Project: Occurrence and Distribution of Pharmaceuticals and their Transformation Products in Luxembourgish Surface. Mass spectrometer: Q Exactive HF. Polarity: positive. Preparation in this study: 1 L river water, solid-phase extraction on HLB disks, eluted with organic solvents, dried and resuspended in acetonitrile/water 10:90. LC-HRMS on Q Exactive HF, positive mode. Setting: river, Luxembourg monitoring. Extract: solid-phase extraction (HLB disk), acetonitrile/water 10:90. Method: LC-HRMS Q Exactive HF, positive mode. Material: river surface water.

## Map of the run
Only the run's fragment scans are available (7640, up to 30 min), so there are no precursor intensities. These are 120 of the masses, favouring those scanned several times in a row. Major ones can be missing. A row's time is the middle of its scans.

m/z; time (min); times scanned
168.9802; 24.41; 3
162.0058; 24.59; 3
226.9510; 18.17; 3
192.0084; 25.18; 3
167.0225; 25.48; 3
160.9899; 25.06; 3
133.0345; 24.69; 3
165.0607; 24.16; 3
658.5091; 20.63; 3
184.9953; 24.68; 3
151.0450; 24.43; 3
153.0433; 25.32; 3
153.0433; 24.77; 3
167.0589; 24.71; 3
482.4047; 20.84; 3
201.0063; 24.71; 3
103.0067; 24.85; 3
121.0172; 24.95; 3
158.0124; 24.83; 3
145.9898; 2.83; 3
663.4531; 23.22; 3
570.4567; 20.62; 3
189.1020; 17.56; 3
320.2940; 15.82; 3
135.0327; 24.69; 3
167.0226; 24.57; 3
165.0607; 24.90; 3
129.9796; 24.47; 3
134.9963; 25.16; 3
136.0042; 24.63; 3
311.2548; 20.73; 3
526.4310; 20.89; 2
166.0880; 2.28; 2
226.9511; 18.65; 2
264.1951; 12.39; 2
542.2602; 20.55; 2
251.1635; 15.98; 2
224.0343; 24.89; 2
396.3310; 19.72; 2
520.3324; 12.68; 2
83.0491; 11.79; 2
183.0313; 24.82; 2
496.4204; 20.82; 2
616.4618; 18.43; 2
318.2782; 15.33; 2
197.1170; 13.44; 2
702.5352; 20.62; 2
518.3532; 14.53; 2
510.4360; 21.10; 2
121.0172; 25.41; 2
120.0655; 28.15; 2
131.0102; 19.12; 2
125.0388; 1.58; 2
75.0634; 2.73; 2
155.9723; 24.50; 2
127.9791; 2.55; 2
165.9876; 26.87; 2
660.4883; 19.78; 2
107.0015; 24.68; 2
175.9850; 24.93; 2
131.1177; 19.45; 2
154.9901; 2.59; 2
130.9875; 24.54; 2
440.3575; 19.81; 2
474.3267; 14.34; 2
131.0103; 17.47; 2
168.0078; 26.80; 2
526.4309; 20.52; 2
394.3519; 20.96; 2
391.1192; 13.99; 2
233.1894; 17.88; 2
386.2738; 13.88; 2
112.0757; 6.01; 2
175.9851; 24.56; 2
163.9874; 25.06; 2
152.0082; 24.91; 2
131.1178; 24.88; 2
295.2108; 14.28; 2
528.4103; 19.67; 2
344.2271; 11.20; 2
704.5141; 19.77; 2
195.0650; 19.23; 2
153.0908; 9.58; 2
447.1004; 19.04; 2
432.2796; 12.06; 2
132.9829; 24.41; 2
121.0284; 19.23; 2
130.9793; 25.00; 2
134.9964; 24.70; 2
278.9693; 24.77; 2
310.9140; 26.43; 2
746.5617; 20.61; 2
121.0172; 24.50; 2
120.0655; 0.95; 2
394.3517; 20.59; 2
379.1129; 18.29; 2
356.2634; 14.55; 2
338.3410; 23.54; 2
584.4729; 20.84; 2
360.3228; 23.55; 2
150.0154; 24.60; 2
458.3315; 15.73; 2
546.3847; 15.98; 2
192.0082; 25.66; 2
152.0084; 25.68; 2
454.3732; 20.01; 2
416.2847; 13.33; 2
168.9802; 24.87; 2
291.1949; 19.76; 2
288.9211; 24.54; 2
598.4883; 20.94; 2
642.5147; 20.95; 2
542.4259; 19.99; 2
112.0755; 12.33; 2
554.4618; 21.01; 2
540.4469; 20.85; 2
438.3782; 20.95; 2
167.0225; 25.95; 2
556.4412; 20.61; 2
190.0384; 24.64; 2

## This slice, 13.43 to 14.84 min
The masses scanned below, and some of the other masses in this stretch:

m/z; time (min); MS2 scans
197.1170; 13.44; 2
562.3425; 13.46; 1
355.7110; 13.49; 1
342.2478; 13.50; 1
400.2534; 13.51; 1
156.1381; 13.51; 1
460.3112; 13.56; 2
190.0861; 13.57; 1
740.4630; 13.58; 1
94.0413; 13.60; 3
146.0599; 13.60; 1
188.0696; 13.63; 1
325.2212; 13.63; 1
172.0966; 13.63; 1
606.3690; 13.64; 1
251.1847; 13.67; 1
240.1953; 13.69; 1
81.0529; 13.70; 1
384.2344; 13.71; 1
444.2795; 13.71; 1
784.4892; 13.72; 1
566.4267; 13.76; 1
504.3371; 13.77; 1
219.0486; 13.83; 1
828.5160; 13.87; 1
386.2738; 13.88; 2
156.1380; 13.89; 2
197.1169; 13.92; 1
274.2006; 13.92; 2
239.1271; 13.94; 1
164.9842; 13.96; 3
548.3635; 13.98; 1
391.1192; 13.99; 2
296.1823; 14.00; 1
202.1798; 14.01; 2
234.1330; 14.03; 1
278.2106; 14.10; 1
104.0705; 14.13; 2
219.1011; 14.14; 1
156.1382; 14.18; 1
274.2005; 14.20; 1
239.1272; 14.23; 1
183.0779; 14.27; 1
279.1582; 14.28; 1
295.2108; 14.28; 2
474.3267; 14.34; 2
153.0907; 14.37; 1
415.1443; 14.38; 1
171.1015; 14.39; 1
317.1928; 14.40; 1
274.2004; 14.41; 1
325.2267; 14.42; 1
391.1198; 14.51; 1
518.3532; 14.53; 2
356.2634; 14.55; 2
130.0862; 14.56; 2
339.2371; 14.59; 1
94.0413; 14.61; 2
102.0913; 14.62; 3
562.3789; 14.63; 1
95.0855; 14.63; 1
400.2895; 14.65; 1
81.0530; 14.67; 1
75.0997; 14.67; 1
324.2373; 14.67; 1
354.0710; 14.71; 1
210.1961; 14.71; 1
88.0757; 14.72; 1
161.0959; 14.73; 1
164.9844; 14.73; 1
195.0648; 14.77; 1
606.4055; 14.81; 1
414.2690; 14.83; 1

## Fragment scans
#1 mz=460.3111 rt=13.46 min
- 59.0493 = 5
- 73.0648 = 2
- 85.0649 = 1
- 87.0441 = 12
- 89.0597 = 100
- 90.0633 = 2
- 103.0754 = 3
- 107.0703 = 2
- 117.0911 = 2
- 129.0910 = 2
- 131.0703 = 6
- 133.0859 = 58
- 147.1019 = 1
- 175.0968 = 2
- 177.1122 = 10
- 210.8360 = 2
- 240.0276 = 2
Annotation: [M+NH4]+ of C20H42O10; a weak lead is OCCOCCOCCOCCOCCCCOCCOCCOCCOCCO or something close to it. Confidence 0.52.
Possible structures for C20H42O10 [M+NH4]+ (probability): OCCOCCOCCOCCOCCCCOCCOCCOCCOCCO: 0.33 | PEG-10EO, CCOCCOCCOCCOCCOCCOCCOCCOCCOCCO: 0.08 | something else: 0.59
Peak formulas, by exact mass: 59.0493 C3H7O+ | 87.0441 C4H7O2+ | 89.0597 C4H9O2+ | 131.0703 C6H11O3+ | 133.0859 C6H13O3+ | 177.1122 C8H17O4+

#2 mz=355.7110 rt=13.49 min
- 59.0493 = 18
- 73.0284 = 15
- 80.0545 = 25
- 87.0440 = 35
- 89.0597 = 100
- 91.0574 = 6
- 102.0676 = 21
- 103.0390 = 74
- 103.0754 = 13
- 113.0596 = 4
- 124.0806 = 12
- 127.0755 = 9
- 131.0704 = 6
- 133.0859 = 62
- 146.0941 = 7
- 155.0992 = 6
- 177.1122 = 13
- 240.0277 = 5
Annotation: Fragments with one fitting formula: 103.0390 C4H7O3+, 89.0597 C4H9O2+, 87.0440 C4H7O2+, 73.0284 C3H5O2+, 59.0493 C3H7O+. Often a marker: 89.0597 (polyethylene glycol unit); isomers are possible.

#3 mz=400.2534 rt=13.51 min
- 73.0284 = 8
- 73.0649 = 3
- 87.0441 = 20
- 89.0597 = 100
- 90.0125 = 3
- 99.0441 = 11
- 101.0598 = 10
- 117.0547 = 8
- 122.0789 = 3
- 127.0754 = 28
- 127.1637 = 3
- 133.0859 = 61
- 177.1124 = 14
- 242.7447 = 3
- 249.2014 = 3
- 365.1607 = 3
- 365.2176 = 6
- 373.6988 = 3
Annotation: Tentative composition C17H38NO9+. Confidence 0.65.
Possible structures for C17H34O9 [M+NH4]+ (probability): CCOC(=O)CCOCCOCCOCCOCCOCCOCCO: 0.13 | something else: 0.87
Peak formulas, by exact mass: 73.0284 C3H5O2+ | 87.0441 C4H7O2+ | 89.0597 C4H9O2+ | 99.0441 C5H7O2+ | 101.0598 C5H9O2+ | 117.0547 C5H9O3+ | 127.0754 C7H11O2+ | 133.0859 C6H13O3+ | 177.1124 C8H17O4+ | 365.2176 C17H33O8+ (H2O + NH3 lost)

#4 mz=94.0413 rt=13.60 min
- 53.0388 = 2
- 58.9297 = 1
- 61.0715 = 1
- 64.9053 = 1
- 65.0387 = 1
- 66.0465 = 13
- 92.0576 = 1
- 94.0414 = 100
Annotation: Mass differences fit CO to 66.0465. Fragments with one fitting formula: 65.0387 C5H5+, 53.0388 C4H5+.

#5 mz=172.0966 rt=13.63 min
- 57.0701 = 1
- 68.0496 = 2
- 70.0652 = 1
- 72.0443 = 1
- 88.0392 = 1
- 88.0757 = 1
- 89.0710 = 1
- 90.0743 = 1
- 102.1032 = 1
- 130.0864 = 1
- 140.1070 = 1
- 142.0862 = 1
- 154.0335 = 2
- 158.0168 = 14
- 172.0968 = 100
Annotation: Tentative composition C8H14NO3+. A better scan would help confirm this.

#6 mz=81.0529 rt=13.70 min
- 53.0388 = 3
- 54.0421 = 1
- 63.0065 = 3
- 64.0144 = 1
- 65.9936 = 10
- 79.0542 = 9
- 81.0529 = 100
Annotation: Tentative composition C5H6N+. What was isolated is the M+1 isotope of that ion.

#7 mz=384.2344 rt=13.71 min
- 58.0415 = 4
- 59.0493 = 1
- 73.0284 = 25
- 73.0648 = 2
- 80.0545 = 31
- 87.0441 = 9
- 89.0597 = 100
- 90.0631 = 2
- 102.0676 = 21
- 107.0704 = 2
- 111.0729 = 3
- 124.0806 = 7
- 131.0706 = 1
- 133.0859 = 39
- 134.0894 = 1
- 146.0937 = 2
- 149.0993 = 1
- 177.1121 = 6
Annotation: Fragments with one fitting formula: 89.0597 C4H9O2+, 87.0441 C4H7O2+, 73.0284 C3H5O2+. Often a marker: 89.0597 (polyethylene glycol unit); isomers are possible.

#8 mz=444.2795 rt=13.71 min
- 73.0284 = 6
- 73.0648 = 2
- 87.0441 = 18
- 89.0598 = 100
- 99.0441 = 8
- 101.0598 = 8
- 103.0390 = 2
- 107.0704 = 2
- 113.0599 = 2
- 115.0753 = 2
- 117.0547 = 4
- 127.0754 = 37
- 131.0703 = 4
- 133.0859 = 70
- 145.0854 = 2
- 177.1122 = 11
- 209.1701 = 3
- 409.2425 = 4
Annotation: Ion C19H42NO10+, likely [M+NH4]+ of C19H38O10; structure open. Confidence 0.87.
Peak formulas, by exact mass: 73.0284 C3H5O2+ | 87.0441 C4H7O2+ | 89.0598 C4H9O2+ | 99.0441 C5H7O2+ | 101.0598 C5H9O2+ | 127.0754 C7H11O2+ | 133.0859 C6H13O3+ | 177.1122 C8H17O4+ | 409.2425 C19H37O9+ (H2O + NH3 lost)

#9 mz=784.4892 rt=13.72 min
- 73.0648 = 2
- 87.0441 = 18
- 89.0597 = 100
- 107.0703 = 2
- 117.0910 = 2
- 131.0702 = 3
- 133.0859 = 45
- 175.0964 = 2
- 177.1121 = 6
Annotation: Likely HO-PEG17-OH, OCCOCCOCCOCCOCCOCCOCCOCCOCCOCCOCCOCCOCCOCCOCCOCCOCCO (C34H70O18, [M+NH4]+). Confidence 0.87.
Possible structures for C34H70O18 [M+NH4]+ (probability): HO-PEG17-OH, OCCOCCOCCOCCOCCOCCOCCOCCOCCOCCOCCOCCOCCOCCOCCOCCOCCO: 0.87 | something else: 0.13
Peak formulas, by exact mass: 87.0441 C4H7O2+ | 89.0597 C4H9O2+ from *CCOCCO | 133.0859 C6H13O3+ from *CCOCCOCCO | 177.1121 C8H17O4+ from *CCOCCOCCOCCO

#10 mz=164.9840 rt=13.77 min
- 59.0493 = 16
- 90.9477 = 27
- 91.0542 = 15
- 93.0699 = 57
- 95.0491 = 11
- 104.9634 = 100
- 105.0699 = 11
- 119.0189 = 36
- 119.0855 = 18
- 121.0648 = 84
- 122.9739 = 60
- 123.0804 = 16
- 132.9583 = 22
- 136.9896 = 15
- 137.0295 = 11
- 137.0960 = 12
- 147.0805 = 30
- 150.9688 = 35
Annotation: Probably not a sample metabolite as such: iron adduct ion, FeC3H9O4+. Confidence 0.97.

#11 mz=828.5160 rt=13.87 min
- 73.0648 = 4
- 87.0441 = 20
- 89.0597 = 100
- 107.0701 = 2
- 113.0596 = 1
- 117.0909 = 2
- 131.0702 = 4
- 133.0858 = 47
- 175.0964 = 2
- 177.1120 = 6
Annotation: Likely OCCOCCOCCOCCOCCOCCOCCOCCOCCOCCOCCOCCOCCOCCOCCOCCOCCOCCO (C36H74O19, [M+NH4]+). Confidence 0.70.
Possible structures for C36H74O19 [M+NH4]+ (probability): OCCOCCOCCOCCOCCOCCOCCOCCOCCOCCOCCOCCOCCOCCOCCOCCOCCOCCO: 0.70 | something else: 0.30
Peak formulas, by exact mass: 87.0441 C4H7O2+ | 89.0597 C4H9O2+ from *CCOCCO | 131.0702 C6H11O3+ | 133.0858 C6H13O3+ from *CCOCCOCCO | 177.1120 C8H17O4+ from *CCOCCOCCOCCO

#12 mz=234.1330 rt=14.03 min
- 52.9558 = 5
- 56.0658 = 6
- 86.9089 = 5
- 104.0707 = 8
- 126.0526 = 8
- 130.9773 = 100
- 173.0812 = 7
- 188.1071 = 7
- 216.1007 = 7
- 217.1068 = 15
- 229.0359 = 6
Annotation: Tentative composition C10H20NO5+. Another ion of the same compound would help confirm this.

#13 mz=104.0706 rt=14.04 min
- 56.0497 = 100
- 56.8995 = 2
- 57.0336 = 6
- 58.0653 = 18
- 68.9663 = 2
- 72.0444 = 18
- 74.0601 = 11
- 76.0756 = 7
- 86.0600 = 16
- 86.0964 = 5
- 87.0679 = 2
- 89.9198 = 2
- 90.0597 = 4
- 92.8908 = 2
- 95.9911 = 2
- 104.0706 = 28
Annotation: Ion C4H10NO2+, likely [M+H]+ of C4H9NO2; structure open. Confidence 0.88.
Peak formulas, by exact mass: 56.0497 C3H6N+ (CH4O2 lost) | 57.0336 C3H5O+ (CH5NO lost) | 58.0653 C3H8N+ (CH2O2 lost) | 72.0444 C3H6NO+ (CH4O lost) | 74.0601 C3H8NO+ (CH2O lost) | 76.0756 C3H10NO+ (CO lost) | 86.0600 C4H8NO+ (H2O lost) | 104.0706 precursor

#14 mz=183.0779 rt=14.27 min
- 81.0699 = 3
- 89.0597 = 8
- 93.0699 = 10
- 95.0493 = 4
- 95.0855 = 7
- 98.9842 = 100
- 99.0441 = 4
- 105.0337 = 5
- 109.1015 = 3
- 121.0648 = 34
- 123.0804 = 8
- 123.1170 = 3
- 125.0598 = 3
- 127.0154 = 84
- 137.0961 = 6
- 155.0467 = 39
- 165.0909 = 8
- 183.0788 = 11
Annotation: [M+H]+ of C6H15O4P; a weak lead is Triethyl phosphate, CCOP(=O)(OCC)OCC or something close to it. Confidence 0.53.
Possible structures for C6H15O4P [M+H]+ (probability): Triethyl phosphate, CCOP(=O)(OCC)OCC: 0.32 | something else: 0.68
Peak formulas, by exact mass: 95.0493 C6H7O+ | 98.9842 H4O4P+ (C6H12 lost) | 127.0154 C2H8O4P+ (C4H8 lost) | 155.0467 C4H12O4P+ (C2H4 lost) | 183.0788 precursor

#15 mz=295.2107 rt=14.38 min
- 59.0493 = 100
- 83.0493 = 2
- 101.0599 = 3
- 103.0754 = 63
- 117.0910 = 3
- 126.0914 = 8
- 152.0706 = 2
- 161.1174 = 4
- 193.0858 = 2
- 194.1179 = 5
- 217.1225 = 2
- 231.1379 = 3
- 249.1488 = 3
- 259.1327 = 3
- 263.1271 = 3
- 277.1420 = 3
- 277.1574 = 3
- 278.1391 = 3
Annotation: Ion C14H31O6+, likely [M+H]+ of C14H30O6; structure open. Confidence 0.87.
Possible structures for C14H30O6 [M+H]+ (probability): 1,4-bis[2-(2-methoxyethoxy)ethoxy]butane, COCCOCCOCCCCOCCOCCOC: 0.09 | CC(O)COC(C)COC(C)COC(C)COCCO (in silico): 0.08 | something else: 0.83
Peak formulas, by exact mass: 59.0493 C3H7O+ | 103.0754 C5H11O2+ (C9H20O4 lost)

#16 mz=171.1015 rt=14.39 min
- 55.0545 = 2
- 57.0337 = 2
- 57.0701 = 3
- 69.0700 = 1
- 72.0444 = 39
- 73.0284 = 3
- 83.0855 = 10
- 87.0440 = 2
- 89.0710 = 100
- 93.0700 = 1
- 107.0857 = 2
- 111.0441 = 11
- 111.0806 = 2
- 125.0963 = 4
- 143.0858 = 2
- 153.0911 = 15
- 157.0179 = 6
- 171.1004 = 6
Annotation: The ion is C9H15O3+. A better scan would help confirm this.

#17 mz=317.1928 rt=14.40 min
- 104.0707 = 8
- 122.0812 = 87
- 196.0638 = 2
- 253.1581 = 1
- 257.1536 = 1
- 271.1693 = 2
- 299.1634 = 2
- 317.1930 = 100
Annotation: The ion is C14H30NaO6+. Another ion of the same compound would help confirm this.

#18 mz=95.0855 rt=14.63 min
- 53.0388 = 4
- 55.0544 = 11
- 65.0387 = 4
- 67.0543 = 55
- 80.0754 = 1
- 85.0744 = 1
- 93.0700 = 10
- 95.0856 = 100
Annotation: The ion is C7H11+. Confidence 1.00.
Possible structures for C7H12O [M+H-H2O]+ (probability): 2E,4Z-Heptadien-1-ol, CCC=CC=CCO: 0.11 | something else: 0.89
Peak formulas, by exact mass: 53.0388 C4H5+ (C3H6 lost) | 55.0544 C4H7+ (C3H4 lost) | 65.0387 C5H5+ (C2H6 lost) | 67.0543 C5H7+ (C2H4 lost) | 95.0856 precursor

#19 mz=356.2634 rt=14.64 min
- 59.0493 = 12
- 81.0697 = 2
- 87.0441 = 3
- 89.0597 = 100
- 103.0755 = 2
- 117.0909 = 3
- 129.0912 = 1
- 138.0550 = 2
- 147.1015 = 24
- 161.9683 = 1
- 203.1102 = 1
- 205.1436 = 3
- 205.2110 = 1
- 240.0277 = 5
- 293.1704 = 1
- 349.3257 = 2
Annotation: Ion C16H38NO7+, likely [M+NH4]+ of C16H34O7; structure open. Confidence 0.98.
Possible structures for C16H34O7 [M+NH4]+ (probability): CC(O)COC(C)COC(C)COC(C)COCCOCCO: 0.35 | CC(CO)OCC(C)OCC(C)OCC(C)OCCOCCO (in silico): 0.13 | CC(COCCO)OCC(C)OCC(C)OCC(C)OCCO: 0.04 | something else: 0.48
Peak formulas, by exact mass: 59.0493 C3H7O+ | 89.0597 C4H9O2+ | 147.1015 C7H15O3+

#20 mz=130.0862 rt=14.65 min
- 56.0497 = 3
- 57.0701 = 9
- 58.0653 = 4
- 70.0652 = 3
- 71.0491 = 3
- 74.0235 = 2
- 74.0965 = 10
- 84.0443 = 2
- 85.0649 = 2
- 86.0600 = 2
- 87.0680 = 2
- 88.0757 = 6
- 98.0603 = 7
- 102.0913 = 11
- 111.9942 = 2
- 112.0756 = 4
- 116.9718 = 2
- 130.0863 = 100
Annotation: The ion is C6H12NO2+. Confidence 1.00.
Peak formulas, by exact mass: 56.0497 C3H6N+ (C3H6O2 lost) | 57.0701 C4H9+ (C2H3NO2 lost) | 58.0653 C3H8N+ (C3H4O2 lost) | 70.0652 C4H8N+ (C2H4O2 lost) | 71.0491 C4H7O+ (C2H5NO lost) | 74.0235 C2H4NO2+ (C4H8 lost) | 74.0965 C4H12N+ (C2O2 lost) | 84.0443 C4H6NO+ (C2H6O lost) | 85.0649 C5H9O+ (CH3NO lost) | 86.0600 C4H8NO+ (C2H4O lost) | 88.0757 C4H10NO+ (C2H2O lost) | 98.0603 C5H8NO+ (CH4O lost) | 102.0913 C5H12NO+ (CO lost) | 112.0756 C6H10NO+ (H2O lost) | 130.0863 precursor

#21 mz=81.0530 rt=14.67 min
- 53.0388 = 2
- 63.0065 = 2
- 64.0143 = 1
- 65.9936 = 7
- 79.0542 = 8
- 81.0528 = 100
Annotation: Tentative composition C5H6N+. What was isolated is the M+1 isotope of that ion.

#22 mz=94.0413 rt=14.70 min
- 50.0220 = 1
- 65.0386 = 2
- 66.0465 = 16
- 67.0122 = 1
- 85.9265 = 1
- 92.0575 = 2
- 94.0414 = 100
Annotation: Mass differences fit CO to 66.0465. Fragments with one fitting formula: 65.0386 C5H5+.

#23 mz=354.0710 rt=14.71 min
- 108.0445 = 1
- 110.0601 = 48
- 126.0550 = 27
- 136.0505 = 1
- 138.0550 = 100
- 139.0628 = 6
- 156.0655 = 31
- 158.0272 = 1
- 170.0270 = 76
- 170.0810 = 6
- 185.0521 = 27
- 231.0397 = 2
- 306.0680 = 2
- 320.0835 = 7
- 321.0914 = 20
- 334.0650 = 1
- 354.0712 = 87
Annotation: [M+H]+, C15H13F2N3O3S, C(F)(F)Oc1ccc2nc(SCc3[nH]ccc(=O)c3OC)[nH]c2c1, 4'-O-Demethyl pantoprazole sulfide [level 2].
Peak formulas, by exact mass: 306.0680 C14H10F2N3O3+ (CH4S lost) | 320.0835 C15H12F2N3O3+ (H2S lost) | 321.0914 C15H13F2N3O3+• | 354.0712 precursor

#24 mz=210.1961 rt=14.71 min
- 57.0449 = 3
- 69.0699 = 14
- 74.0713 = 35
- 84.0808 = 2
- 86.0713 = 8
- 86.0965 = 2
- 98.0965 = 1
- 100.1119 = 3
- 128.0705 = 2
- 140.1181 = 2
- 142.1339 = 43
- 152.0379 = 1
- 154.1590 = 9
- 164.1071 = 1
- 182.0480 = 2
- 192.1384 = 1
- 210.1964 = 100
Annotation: Ion C12H24N3+, likely [M+H]+ of C12H23N3; structure open. Confidence 0.97.
Possible structures for C12H23N3 [M+H]+ (probability): CC(C)=CCNC(=N)N(C)CC=C(C)C (in silico): 0.13 | something else: 0.87
Peak formulas, by exact mass: 57.0449 C2H5N2+ (C10H19N lost) | 69.0699 C5H9+ (C7H15N3 lost) | 84.0808 C5H10N+ (C7H14N2 lost) | 86.0713 C3H8N3+ (C9H16 lost) | 86.0965 C5H12N+ (C7H12N2 lost) | 100.1119 C6H14N+ (C6H10N2 lost) | 140.1181 C7H14N3+ (C5H10 lost) | 142.1339 C7H16N3+ (C5H8 lost) | 154.1590 C10H20N+ (C2H4N2 lost) | 210.1964 precursor

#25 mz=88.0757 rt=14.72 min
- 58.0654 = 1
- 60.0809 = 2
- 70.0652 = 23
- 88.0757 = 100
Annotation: Ion C4H10NO+, likely [M+H]+ of C4H9NO; structure open. Confidence 0.98.
Possible structures for C4H9NO [M+H]+ (probability): 2-(1-Aziridinyl)ethanol, OCCN1CC1: 0.34 | (1-methylaziridin-2-yl)methanol, CN1CC1CO: 0.10 | 3-amino-2-methylprop-2-en-1-ol, CC(=CN)CO: 0.08 | something else: 0.48
Peak formulas, by exact mass: 60.0809 C3H10N+ (CO lost) | 70.0652 C4H8N+ (H2O lost) | 88.0757 precursor

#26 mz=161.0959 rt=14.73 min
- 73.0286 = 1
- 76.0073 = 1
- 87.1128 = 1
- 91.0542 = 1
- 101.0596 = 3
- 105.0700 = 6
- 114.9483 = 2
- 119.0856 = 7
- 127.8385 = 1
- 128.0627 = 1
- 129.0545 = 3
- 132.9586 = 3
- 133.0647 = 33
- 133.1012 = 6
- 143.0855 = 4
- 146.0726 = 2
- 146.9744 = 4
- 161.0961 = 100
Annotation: The ion is C11H13O+. Confidence 1.00.
Peak formulas, by exact mass: 105.0700 C8H9+ (C3H4O lost) | 119.0856 C9H11+ (C2H2O lost) | 133.0647 C9H9O+ (C2H4 lost) | 133.1012 C10H13+ (CO lost) | 143.0855 C11H11+ (H2O lost) | 161.0961 precursor

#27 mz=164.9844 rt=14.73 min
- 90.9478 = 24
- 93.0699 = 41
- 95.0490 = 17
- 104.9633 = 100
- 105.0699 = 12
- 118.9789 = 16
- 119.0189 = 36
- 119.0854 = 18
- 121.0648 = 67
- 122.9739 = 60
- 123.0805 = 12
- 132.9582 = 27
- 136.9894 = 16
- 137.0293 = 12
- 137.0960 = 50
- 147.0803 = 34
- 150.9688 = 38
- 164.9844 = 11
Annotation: Probably not a sample metabolite as such: iron adduct ion, FeC3H9O4+. Confidence 0.97.

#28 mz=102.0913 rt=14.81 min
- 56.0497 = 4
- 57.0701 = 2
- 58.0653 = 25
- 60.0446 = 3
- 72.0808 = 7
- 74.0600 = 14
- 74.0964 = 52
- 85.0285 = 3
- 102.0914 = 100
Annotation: The ion is C5H12NO+. Confidence 1.00.
Peak formulas, by exact mass: 56.0497 C3H6N+ (C2H6O lost) | 57.0701 C4H9+ (CH3NO lost) | 58.0653 C3H8N+ (C2H4O lost) | 60.0446 C2H6NO+ (C3H6 lost) | 72.0808 C4H10N+ (CH2O lost) | 74.0600 C3H8NO+ (C2H4 lost) | 74.0964 C4H12N+ (CO lost) | 102.0914 precursor

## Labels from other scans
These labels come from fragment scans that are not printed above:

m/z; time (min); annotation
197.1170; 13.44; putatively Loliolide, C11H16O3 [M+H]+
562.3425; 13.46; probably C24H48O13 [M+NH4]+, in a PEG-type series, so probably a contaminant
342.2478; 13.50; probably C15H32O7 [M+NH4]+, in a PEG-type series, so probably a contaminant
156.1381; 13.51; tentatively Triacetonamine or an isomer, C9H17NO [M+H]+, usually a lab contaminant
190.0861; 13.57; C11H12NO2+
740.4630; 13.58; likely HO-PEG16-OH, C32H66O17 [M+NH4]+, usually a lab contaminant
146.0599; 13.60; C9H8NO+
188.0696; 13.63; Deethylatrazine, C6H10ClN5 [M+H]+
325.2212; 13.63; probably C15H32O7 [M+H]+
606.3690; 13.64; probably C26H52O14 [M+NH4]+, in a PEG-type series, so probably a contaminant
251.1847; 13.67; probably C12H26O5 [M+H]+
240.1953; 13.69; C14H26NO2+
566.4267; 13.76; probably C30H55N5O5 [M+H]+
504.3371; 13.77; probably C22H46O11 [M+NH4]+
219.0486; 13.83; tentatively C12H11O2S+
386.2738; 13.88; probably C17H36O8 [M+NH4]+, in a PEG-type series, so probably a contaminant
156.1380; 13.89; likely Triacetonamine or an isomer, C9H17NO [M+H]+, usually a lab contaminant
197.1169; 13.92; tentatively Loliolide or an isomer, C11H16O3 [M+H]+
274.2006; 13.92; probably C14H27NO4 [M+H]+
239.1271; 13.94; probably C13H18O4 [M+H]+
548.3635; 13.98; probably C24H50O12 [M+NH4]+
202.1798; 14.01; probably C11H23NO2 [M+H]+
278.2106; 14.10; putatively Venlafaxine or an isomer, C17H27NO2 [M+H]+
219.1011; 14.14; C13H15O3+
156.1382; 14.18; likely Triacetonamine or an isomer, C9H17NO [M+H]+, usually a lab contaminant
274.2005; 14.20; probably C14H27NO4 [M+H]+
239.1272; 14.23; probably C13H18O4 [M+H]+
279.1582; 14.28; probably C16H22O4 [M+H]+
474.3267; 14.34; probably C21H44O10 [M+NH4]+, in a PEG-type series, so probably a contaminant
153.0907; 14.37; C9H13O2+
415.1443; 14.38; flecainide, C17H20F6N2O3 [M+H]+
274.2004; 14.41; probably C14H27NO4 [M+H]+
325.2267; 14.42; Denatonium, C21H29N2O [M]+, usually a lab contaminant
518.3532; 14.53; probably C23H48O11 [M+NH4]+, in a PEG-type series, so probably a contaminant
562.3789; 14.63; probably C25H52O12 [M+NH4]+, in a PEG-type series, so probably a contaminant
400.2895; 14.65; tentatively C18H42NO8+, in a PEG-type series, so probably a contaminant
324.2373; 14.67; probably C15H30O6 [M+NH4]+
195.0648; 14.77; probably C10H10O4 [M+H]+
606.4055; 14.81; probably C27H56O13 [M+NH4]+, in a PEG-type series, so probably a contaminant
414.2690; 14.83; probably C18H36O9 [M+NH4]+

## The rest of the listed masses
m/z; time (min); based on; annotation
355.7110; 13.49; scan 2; not assigned
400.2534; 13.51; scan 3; tentatively C17H38NO9+
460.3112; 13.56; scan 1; tentatively OCCOCCOCCOCCOCCCCOCCOCCOCCOCCO or an isomer, C20H42O10 [M+NH4]+, usually a lab contaminant
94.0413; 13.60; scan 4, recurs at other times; not assigned (perhaps background, or a peak's tail)
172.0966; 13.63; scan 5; tentatively C8H14NO3+
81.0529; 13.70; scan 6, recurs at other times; perhaps an isotope peak of C5H6N+ (perhaps background, or a peak's tail)
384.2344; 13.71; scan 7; not assigned
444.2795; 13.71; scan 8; probably C19H38O10 [M+NH4]+
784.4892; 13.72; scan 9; likely HO-PEG17-OH, C34H70O18 [M+NH4]+, usually a lab contaminant
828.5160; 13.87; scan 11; likely OCCOCCOCCOCCOCCOCCOCCOCCOCCOCCOCCOCCOCCOCCOCCOCCOCCOCCO, C36H74O19 [M+NH4]+, usually a lab contaminant
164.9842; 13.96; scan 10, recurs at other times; probably an iron adduct ion (perhaps background, or a peak's tail)
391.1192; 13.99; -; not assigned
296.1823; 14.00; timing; probably [M+Na]+ of the molecule that gives 274.2006 (C14H27NO4)
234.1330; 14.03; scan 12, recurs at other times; tentatively C10H20NO5+ (perhaps background, or a peak's tail)
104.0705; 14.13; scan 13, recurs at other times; probably C4H9NO2 [M+H]+ (perhaps background, or a peak's tail)
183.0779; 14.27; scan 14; tentatively Triethyl phosphate or an isomer, C6H15O4P [M+H]+, usually a lab contaminant
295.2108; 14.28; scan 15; probably C14H30O6 [M+H]+
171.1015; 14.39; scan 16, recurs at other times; probably C9H15O3+ (perhaps background, or a peak's tail)
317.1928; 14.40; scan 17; probably C14H30NaO6+
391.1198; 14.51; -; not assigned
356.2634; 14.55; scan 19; probably C16H34O7 [M+NH4]+, in a PEG-type series, so probably a contaminant
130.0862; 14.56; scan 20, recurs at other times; C6H12NO2+ (perhaps background, or a peak's tail)
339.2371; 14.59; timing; probably [M+H]+ of the molecule that gives 356.2634 (C16H34O7), in a PEG-type series, so probably a contaminant
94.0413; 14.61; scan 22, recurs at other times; not assigned (perhaps background, or a peak's tail)
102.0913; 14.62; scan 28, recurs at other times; C5H12NO+ (perhaps background, or a peak's tail)
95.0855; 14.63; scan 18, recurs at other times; C7H11+ (perhaps background, or a peak's tail)
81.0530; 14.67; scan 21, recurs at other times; perhaps an isotope peak of C5H6N+ (perhaps background, or a peak's tail)
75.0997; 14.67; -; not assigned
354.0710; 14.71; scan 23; putatively 4'-O-Demethyl pantoprazole sulfide, C15H13F2N3O3S [M+H]+
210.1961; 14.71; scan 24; probably C12H23N3 [M+H]+
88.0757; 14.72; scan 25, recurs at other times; probably C4H9NO [M+H]+ (perhaps background, or a peak's tail)
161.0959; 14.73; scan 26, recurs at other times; C11H13O+ (perhaps background, or a peak's tail)
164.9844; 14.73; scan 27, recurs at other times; probably an iron adduct ion (perhaps background, or a peak's tail)

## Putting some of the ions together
- At 13.92 min, 2 masses probably come from one molecule, C14H27NO4: 274.2006 [M+H]+ and 296.1823 [M+Na]+.
- At 14.55 min, 2 masses probably come from one molecule, C16H34O7, in a PEG-type series, so probably a contaminant: 356.2634 [M+NH4]+ and 339.2371 [M+H]+.